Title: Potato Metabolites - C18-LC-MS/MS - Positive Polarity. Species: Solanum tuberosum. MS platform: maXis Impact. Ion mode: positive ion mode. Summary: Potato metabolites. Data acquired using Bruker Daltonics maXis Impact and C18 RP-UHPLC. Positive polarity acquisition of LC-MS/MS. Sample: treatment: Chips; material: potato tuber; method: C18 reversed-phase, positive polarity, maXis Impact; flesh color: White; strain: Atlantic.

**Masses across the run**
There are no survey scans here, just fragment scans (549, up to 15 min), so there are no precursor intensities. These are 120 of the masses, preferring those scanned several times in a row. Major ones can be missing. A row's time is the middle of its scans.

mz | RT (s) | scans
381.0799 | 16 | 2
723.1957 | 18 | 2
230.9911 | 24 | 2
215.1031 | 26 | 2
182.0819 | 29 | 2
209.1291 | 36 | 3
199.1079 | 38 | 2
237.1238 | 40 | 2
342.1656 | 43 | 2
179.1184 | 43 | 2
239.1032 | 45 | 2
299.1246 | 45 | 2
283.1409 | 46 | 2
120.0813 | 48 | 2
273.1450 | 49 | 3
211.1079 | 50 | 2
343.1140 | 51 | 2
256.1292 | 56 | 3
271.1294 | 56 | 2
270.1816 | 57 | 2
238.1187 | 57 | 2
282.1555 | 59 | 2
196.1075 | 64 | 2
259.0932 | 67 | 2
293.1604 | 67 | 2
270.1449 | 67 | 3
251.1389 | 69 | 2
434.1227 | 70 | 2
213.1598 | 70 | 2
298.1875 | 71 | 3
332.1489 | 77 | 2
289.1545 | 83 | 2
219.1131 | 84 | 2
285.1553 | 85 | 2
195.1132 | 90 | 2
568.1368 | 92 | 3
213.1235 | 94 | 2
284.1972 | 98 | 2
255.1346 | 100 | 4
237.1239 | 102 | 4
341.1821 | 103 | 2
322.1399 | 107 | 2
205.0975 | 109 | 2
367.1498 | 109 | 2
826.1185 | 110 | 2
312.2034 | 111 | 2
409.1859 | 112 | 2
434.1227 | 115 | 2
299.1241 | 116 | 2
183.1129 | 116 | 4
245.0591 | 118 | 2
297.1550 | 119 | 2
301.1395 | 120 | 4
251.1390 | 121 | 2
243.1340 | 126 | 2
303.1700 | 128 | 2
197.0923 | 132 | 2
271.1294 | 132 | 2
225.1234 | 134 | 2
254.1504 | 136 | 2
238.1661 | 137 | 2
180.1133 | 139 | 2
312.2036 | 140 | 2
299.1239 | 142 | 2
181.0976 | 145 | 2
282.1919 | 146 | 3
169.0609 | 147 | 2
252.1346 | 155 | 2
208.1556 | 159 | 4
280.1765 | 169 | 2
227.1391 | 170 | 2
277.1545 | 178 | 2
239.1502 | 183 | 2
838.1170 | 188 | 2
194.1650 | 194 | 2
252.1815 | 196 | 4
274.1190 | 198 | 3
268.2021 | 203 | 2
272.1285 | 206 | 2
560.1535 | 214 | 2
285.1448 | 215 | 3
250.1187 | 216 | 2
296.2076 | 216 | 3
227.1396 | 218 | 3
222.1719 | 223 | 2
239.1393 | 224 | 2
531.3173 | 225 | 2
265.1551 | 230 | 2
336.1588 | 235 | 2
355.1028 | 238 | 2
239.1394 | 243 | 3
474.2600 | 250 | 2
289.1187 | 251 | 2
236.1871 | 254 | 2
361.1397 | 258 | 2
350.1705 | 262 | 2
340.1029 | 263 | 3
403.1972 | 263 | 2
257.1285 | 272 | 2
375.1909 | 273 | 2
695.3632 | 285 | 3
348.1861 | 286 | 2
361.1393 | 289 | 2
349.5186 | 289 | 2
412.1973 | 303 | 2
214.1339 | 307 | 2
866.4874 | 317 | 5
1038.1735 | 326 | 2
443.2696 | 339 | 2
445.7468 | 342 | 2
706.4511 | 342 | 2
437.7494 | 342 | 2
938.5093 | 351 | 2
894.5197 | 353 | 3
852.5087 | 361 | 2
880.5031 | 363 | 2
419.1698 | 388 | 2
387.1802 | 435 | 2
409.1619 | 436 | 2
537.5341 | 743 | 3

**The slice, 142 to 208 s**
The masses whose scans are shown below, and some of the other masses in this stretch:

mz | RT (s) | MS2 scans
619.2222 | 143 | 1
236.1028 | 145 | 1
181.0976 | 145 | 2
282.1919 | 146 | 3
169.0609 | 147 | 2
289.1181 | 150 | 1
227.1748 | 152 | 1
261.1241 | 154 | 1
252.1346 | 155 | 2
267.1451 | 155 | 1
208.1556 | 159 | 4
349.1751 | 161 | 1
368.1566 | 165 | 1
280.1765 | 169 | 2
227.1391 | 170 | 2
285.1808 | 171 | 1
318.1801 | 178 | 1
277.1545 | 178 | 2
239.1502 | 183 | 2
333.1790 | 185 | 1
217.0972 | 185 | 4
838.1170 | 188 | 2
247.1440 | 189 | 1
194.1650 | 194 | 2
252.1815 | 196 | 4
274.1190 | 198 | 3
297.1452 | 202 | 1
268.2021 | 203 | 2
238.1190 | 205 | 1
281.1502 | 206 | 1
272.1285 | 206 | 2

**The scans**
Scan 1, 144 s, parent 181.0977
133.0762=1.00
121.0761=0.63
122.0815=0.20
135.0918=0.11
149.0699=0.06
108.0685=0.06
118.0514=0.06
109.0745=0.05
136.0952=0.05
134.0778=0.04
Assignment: Ion formula C9H13N2O2+; adduct and structure open.
Annotated peaks: 149.0699: C8H9N2O+; 135.0918: C8H11N2+; 133.0762: C8H9N2+; 121.0761: C7H9N2+

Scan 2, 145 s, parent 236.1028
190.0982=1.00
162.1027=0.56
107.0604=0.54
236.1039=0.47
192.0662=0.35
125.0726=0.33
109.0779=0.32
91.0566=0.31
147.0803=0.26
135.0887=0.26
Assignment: C11H14N3O3+; most likely C11H13N3O3 as [M+H]+. No structure assigned.
Annotated peaks: 236.1039: C11H14N3O3+ precursor; 192.0662: C10H10NO3+; 190.0982: C10H12N3O+; 162.1027: C9H12N3+; 107.0604: C6H7N2+

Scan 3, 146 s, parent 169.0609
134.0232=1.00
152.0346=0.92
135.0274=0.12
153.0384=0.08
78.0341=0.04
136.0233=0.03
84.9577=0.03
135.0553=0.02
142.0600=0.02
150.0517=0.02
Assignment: Ion formula C7H9N2O3+; adduct and structure open.
Ranked candidates: 4% 2-Nitrosobenzoic acid, O=Nc1ccccc1C(=O)O as [M+NH4]+; 4% 3-hydrazinyl-4-hydroxybenzoic acid, NNc1cc(C(=O)O)ccc1O as [M+H]+; 4% 4H-Furo[3,2-b]pyrrole-5-carboxylic acid, O=C(O)c1cc2occc2[nH]1 as [M+NH4]+; 88% other
Annotated peaks: 152.0346: C7H6NO3+; 134.0232: C7H4NO2+

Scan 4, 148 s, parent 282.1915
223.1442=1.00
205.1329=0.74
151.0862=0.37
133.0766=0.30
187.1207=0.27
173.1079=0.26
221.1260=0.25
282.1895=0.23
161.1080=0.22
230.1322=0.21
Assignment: Tentative composition C13H24N5O2+.
Annotated peaks: 282.1895: C13H24N5O2+ precursor; 223.1442: C12H19N2O2+; 221.1260: C10H15N5O+•; 205.1329: C12H17N2O+; 173.1079: C11H13N2+; 161.1080: C10H13N2+; 151.0862: C8H11N2O+; 133.0766: C8H9N2+

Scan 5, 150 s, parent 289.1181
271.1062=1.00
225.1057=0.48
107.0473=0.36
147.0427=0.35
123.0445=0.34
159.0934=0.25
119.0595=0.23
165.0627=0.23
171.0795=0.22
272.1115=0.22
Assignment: C15H17N2O4+; most likely C15H16N2O4 as [M+H]+. No structure assigned.

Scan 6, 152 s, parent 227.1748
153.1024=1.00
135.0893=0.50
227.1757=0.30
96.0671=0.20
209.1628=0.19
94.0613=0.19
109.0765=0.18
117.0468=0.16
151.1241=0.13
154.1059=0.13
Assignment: C12H23N2O2+; most likely C12H22N2O2 as [M+H]+. No structure assigned.

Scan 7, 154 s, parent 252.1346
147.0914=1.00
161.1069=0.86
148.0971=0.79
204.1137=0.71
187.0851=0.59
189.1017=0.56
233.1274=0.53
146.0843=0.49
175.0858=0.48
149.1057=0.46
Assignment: Tentative composition C12H18N3O3+.
Annotated peaks: 204.1137: C11H14N3O+; 189.1017: C11H13N2O+; 187.0851: C11H11N2O+; 175.0858: C10H11N2O+; 161.1069: C10H13N2+; 148.0971: C6H14NO3+; 146.0843: C9H10N2+•

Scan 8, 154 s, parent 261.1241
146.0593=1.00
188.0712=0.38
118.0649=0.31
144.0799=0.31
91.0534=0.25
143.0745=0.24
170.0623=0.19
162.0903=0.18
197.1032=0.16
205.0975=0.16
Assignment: C14H17N2O3+; most likely C14H16N2O3 as [M+H]+. No structure assigned.
Ranked candidates for C14H16N2O3 [M+H]+: 12% 3-(1H-indol-3-yl)-2-(propanoylamino)propanoic acid, CCC(=O)NC(Cc1c[nH]c2ccccc12)C(=O)O (in silico); 5% 3-(1H-indol-3-yl)-2-(2-oxopropylamino)propanoic acid, CC(=O)CNC(Cc1c[nH]c2ccccc12)C(=O)O; 83% other
Annotated peaks: 205.0975: C11H13N2O2+; 197.1032: C10H15NO3+•; 188.0712: C11H10NO2+; 162.0903: C10H12NO+; 146.0593: C9H8NO+; 144.0799: C10H10N+; 118.0649: C8H8N+; 91.0534: C7H7+

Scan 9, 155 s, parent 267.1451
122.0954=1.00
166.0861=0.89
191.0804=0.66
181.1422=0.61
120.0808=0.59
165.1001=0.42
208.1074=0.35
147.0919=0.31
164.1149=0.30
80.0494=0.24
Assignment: C12H19N4O3+; most likely C12H18N4O3 as [M+H]+. No structure assigned.
Annotated peaks: 208.1074: C10H14N3O2+; 191.0804: C10H11N2O2+; 166.0861: C9H12NO2+; 122.0954: C8H12N+; 120.0808: C8H10N+; 80.0494: C5H6N+

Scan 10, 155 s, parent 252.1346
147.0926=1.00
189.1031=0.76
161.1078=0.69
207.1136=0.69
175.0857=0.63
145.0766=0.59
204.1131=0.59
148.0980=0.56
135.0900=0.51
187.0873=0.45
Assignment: Tentative composition C12H18N3O3+.
Annotated peaks: 207.1136: C11H15N2O2+; 204.1131: C11H14N3O+; 189.1031: C11H13N2O+; 187.0873: C11H11N2O+; 175.0857: C10H11N2O+; 161.1078: C10H13N2+; 148.0980: C6H14NO3+; 145.0766: C9H9N2+

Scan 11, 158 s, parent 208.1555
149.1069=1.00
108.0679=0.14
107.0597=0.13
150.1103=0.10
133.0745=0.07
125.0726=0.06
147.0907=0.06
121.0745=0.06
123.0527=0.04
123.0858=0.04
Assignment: Tentative composition C10H18N5+. The call may need more than this one scan.
Annotated peaks: 149.1069: C9H13N2+; 108.0679: C6H8N2+•; 107.0597: C6H7N2+

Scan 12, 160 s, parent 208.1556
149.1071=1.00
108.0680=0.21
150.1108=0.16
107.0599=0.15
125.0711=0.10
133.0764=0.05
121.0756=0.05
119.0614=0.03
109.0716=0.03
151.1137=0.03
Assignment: C10H18N5+; most likely C10H17N5 as [M+H]+. No structure assigned.
Annotated peaks: 149.1071: C9H13N2+; 133.0764: C8H9N2+; 121.0756: C7H9N2+; 108.0680: C6H8N2+•; 107.0599: C6H7N2+

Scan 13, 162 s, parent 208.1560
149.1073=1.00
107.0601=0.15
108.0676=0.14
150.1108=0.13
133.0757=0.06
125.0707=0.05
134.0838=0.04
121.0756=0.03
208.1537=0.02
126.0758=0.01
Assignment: C10H18N5+; most likely C10H17N5 as [M+H]+. No structure assigned.
Annotated peaks: 208.1537: C10H18N5+ precursor; 149.1073: C9H13N2+; 133.0757: C8H9N2+; 108.0676: C6H8N2+•; 107.0601: C6H7N2+

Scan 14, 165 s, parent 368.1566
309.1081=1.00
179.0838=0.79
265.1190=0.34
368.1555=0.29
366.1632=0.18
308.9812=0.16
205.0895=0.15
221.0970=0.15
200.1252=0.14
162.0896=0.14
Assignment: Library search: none. No formula scored well.

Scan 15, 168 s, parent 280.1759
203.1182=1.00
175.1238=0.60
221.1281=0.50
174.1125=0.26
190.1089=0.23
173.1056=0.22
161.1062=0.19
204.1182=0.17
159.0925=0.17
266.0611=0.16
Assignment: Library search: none. No formula scored well.

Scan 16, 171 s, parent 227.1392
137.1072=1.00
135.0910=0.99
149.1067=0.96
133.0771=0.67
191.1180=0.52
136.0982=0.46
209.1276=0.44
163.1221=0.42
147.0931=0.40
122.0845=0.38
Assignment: C11H19N2O3+; most likely C11H18N2O3 as [M+H]+. No structure assigned.
Annotated peaks: 209.1276: C11H17N2O2+; 191.1180: C11H15N2O+; 163.1221: C10H15N2+; 149.1067: C9H13N2+; 137.1072: C8H13N2+; 136.0982: C8H12N2+•; 135.0910: C8H11N2+; 133.0771: C8H9N2+; 122.0845: C7H10N2+•

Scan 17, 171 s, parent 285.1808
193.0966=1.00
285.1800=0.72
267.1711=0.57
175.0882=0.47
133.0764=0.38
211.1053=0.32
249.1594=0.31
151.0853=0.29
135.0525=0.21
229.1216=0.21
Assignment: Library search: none. No formula scored well. Precursor loses H2O to 267.1711, 2 H2O to 249.1594.

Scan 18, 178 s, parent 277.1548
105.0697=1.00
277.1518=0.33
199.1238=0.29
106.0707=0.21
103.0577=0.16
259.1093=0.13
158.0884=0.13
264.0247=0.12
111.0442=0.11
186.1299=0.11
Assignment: C15H21N2O3+; most likely C15H20N2O3 as [M+H]+. No structure assigned.
Annotated peaks: 277.1518: C15H21N2O3+ precursor; 199.1238: C13H15N2+; 111.0442: C6H7O2+; 105.0697: C8H9+

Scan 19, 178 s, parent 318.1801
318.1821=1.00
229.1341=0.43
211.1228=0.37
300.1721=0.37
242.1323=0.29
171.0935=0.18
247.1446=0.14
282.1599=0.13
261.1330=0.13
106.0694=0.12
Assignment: Tentative composition C17H24N3O3+. This ion alone may not settle the call.
Annotated peaks: 318.1821: C17H24N3O3+ precursor; 300.1721: C17H22N3O2+; 282.1599: C17H20N3O+; 247.1446: C14H19N2O2+; 229.1341: C14H17N2O+; 211.1228: C14H15N2+

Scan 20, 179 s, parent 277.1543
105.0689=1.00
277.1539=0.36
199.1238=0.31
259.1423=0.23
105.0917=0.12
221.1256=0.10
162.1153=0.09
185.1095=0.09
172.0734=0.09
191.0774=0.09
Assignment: C15H21N2O3+; most likely C15H20N2O3 as [M+H]+. No structure assigned.
Annotated peaks: 259.1423: C15H19N2O2+; 199.1238: C13H15N2+; 105.0917: C5H13O2+; 105.0689: C8H9+

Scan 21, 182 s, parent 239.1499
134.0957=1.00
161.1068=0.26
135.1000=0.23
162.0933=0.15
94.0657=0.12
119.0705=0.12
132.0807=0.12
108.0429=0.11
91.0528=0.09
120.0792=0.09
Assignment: Tentative composition C11H19N4O2+. The call may need more than this one scan.
Annotated peaks: 161.1068: C10H13N2+; 134.0957: C9H12N+; 132.0807: C9H10N+; 108.0429: C4H4N4+•; 94.0657: C6H8N+

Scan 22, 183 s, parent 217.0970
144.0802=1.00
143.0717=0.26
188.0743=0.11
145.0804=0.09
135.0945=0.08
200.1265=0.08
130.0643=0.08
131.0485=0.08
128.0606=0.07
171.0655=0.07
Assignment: C12H13N2O2+; most likely C12H12N2O2 as [M+H]+. No structure assigned.
Annotated peaks: 144.0802: C10H10N+; 143.0717: C10H9N+•; 131.0485: C9H7O+; 130.0643: C9H8N+

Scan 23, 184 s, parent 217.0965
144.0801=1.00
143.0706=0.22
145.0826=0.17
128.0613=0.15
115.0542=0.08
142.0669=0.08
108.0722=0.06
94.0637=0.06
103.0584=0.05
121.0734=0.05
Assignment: C12H13N2O2+; most likely C12H12N2O2 as [M+H]+. No structure assigned. Class: Indoles and derivatives.
Annotated peaks: 144.0801: C10H10N+; 128.0613: C10H8+•; 115.0542: C9H7+

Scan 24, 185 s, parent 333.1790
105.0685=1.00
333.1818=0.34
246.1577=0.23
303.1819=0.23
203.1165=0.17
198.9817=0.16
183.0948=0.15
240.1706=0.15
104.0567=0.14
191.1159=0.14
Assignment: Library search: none. No formula scored well.

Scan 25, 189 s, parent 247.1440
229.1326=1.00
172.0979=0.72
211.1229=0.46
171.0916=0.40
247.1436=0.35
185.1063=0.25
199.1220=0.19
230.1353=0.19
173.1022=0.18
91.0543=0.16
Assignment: Ion formula C14H19N2O2+; adduct and structure open.
Annotated peaks: 247.1436: C14H19N2O2+ precursor; 229.1326: C14H17N2O+; 211.1229: C14H15N2+; 199.1220: C13H15N2+; 185.1063: C12H13N2+; 171.0916: C11H11N2+; 91.0543: C7H7+

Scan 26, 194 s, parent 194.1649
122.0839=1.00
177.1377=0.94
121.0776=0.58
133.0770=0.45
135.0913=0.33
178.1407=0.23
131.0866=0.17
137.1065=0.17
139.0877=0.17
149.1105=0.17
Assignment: Ion formula C11H20N3+; adduct and structure open. This scan alone may not settle the call.

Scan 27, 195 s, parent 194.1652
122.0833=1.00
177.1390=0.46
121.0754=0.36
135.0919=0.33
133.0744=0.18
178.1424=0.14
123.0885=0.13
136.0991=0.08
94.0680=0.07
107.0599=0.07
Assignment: C11H20N3+; most likely C11H19N3 as [M+H]+. No structure assigned.
Annotated peaks: 177.1390: C11H17N2+; 135.0919: C8H11N2+; 122.0833: C7H10N2+•; 121.0754: C7H9N2+; 107.0599: C6H7N2+

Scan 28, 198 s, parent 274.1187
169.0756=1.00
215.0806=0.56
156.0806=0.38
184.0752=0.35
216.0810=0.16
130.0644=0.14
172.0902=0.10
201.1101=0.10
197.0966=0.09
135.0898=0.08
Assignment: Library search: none. Ranked ion formulas (unconfirmed): C14H16N3O3+ 0.77. The first would be C14H15N3O3 as [M+H]+. If C14H16N3O3+: peaks explained: 215.0806 C12H11N2O2+, 184.0752 C12H10NO+, 169.0756 C11H9N2+, 156.0806 C11H10N+, 130.0644 C9H8N+.

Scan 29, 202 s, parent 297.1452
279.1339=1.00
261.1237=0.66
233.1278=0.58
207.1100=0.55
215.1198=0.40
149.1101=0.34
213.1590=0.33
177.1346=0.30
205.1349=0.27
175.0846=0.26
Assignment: Tentative composition C14H21N2O5+.
Annotated peaks: 279.1339: C14H19N2O4+; 261.1237: C14H17N2O3+; 233.1278: C13H17N2O2+; 213.1590: C11H21N2O2+; 205.1349: C12H17N2O+

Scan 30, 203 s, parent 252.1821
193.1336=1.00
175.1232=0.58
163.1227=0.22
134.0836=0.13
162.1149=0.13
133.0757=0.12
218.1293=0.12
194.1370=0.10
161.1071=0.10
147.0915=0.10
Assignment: C12H22N5O+; most likely C12H21N5O as [M+H]+. No structure assigned.
Annotated peaks: 193.1336: C11H17N2O+; 175.1232: C11H15N2+; 163.1227: C10H15N2+; 162.1149: C10H14N2+•; 161.1071: C10H13N2+; 134.0836: C8H10N2+•; 133.0757: C8H9N2+

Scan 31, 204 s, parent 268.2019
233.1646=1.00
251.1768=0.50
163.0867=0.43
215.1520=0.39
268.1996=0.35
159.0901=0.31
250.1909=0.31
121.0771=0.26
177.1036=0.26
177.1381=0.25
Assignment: Tentative composition C14H26N3O2+. This ion alone may not settle the call.

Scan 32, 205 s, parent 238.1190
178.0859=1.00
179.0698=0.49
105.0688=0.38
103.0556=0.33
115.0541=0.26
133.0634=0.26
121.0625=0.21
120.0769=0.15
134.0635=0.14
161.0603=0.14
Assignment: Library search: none. Ranked ion formulas (unconfirmed): C11H16N3O3+ 0.37. By mass alone: 115.0541 C9H7+.

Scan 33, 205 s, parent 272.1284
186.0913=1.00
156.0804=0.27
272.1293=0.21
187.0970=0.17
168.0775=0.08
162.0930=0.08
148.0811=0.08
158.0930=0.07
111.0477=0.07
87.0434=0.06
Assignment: C16H18NO3+; most likely C16H17NO3 as [M+H]+. No structure assigned.
Annotated peaks: 272.1293: C16H18NO3+ precursor; 186.0913: C12H12NO+; 156.0804: C11H10N+; 87.0434: C4H7O2+

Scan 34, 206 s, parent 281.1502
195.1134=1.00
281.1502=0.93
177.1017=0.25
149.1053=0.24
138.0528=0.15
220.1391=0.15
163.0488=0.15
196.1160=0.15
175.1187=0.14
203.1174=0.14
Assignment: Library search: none. Ranked ion formulas (unconfirmed): C14H21N2O4+ 0.67. The first would be C14H20N2O4 as [M+H]+. If C14H21N2O4+: fragment formulas: 203.1174 C12H15N2O+, 195.1134 C10H15N2O2+, 177.1017 C10H13N2O+.

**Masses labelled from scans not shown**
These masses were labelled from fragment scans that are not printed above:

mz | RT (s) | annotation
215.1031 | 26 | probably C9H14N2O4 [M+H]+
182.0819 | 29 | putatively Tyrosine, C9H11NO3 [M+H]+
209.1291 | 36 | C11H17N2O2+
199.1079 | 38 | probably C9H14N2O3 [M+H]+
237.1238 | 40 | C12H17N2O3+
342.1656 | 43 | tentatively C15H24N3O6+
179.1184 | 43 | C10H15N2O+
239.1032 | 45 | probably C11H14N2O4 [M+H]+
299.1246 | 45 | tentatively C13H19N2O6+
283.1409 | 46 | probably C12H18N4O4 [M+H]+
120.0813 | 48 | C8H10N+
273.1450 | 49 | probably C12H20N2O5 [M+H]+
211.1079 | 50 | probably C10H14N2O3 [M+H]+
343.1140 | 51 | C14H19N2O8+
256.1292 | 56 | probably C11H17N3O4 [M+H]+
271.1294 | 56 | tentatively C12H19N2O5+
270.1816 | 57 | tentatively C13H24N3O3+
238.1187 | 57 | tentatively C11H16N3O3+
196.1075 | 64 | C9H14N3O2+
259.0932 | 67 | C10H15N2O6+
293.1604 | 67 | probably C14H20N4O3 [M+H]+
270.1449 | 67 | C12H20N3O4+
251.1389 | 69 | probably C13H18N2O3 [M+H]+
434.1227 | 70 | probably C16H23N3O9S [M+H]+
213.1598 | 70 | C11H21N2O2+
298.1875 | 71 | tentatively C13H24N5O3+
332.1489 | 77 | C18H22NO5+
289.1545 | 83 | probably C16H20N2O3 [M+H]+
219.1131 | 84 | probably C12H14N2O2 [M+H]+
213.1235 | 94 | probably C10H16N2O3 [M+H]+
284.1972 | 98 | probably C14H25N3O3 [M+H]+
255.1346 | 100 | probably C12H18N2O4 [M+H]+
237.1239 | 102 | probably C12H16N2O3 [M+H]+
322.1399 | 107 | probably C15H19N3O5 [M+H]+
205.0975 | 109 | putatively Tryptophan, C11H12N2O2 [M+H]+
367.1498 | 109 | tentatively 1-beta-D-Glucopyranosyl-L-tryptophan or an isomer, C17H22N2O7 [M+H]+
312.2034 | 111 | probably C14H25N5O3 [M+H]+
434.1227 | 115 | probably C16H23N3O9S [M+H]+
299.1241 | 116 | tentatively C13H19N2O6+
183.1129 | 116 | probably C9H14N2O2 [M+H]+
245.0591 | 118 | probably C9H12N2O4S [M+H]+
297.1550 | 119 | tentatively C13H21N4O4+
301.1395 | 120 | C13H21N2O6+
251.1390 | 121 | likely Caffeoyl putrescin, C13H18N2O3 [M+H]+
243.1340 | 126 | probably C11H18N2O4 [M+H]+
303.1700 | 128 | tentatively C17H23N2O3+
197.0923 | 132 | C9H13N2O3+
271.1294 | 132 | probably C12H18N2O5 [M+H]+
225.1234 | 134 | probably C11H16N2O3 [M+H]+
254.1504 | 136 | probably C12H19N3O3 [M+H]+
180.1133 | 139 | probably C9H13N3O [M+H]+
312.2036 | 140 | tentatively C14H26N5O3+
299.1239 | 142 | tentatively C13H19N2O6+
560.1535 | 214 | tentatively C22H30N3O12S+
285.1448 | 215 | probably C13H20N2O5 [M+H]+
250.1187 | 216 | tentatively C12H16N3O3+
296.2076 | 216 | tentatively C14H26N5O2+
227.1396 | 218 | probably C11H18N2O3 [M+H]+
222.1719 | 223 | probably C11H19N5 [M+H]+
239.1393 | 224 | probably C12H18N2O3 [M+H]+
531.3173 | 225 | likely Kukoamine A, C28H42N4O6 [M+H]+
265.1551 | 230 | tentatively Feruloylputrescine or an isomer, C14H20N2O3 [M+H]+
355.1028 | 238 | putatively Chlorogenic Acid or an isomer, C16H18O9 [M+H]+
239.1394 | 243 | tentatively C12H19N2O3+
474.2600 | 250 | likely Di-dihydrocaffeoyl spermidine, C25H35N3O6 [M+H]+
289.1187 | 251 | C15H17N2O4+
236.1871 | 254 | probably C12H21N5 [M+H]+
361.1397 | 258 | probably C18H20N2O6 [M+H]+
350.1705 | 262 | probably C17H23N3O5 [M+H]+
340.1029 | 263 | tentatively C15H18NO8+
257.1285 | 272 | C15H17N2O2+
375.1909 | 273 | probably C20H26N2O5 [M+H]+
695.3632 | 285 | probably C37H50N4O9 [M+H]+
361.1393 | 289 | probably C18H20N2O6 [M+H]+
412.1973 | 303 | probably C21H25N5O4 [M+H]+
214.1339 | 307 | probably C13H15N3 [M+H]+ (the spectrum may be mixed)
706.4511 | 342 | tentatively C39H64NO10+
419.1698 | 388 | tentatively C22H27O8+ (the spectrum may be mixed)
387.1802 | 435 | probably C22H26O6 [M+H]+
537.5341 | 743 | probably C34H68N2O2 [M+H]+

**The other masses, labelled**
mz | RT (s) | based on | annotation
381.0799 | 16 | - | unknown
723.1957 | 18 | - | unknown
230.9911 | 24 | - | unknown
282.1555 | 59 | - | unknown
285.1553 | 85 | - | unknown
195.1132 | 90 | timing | probably [M+H-H2O]+ of the molecule that gives 213.1235 (C10H16N2O3)
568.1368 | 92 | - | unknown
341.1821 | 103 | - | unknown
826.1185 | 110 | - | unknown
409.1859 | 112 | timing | probably [2M+H]+ of the molecule that gives 205.0975 (putatively Tryptophan)
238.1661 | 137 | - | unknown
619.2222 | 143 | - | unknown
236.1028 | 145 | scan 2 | probably C11H13N3O3 [M+H]+
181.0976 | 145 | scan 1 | C9H13N2O2+
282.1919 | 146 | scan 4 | tentatively C13H24N5O2+
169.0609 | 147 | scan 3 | C7H9N2O3+
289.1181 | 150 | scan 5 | probably C15H16N2O4 [M+H]+
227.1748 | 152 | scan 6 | probably C12H22N2O2 [M+H]+
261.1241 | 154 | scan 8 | probably C14H16N2O3 [M+H]+
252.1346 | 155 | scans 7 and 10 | tentatively C12H18N3O3+
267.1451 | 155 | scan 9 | probably C12H18N4O3 [M+H]+
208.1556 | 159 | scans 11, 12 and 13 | probably C10H17N5 [M+H]+
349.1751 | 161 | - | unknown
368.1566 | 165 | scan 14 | unknown
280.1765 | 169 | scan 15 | unknown
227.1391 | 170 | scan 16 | probably C11H18N2O3 [M+H]+
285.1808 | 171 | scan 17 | unknown
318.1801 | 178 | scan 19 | tentatively C17H24N3O3+
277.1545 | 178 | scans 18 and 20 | probably C15H20N2O3 [M+H]+
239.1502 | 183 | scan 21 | tentatively C11H19N4O2+
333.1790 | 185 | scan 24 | unknown
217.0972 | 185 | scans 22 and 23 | probably C12H12N2O2 [M+H]+
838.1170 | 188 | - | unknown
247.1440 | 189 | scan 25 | C14H19N2O2+
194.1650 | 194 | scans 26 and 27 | probably C11H19N3 [M+H]+
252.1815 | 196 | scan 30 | probably C12H21N5O [M+H]+
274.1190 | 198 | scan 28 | unknown
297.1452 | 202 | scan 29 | tentatively C14H21N2O5+
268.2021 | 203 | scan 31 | tentatively C14H26N3O2+
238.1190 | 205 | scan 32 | unknown
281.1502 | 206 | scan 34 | unknown
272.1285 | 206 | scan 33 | probably C16H17NO3 [M+H]+
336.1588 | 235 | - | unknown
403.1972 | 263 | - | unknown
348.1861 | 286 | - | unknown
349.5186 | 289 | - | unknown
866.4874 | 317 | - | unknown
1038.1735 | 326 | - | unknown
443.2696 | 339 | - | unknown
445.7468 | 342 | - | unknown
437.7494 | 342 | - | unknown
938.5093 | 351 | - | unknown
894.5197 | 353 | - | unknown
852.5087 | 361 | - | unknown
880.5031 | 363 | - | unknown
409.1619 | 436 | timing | probably [M+Na]+ of the molecule that gives 387.1802 (C22H26O6)

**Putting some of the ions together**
- At 94 s, 2 masses probably come from one molecule, C10H16N2O3: 213.1235 [M+H]+ and 195.1132 [M+H-H2O]+.
- At 109 s, 2 masses probably come from one molecule, putatively Tryptophan (C11H12N2O2): 205.0975 [M+H]+ and 409.1859 [2M+H]+.
- At 435 s, 2 masses probably come from one molecule, C22H26O6: 387.1802 [M+H]+ and 409.1619 [M+Na]+.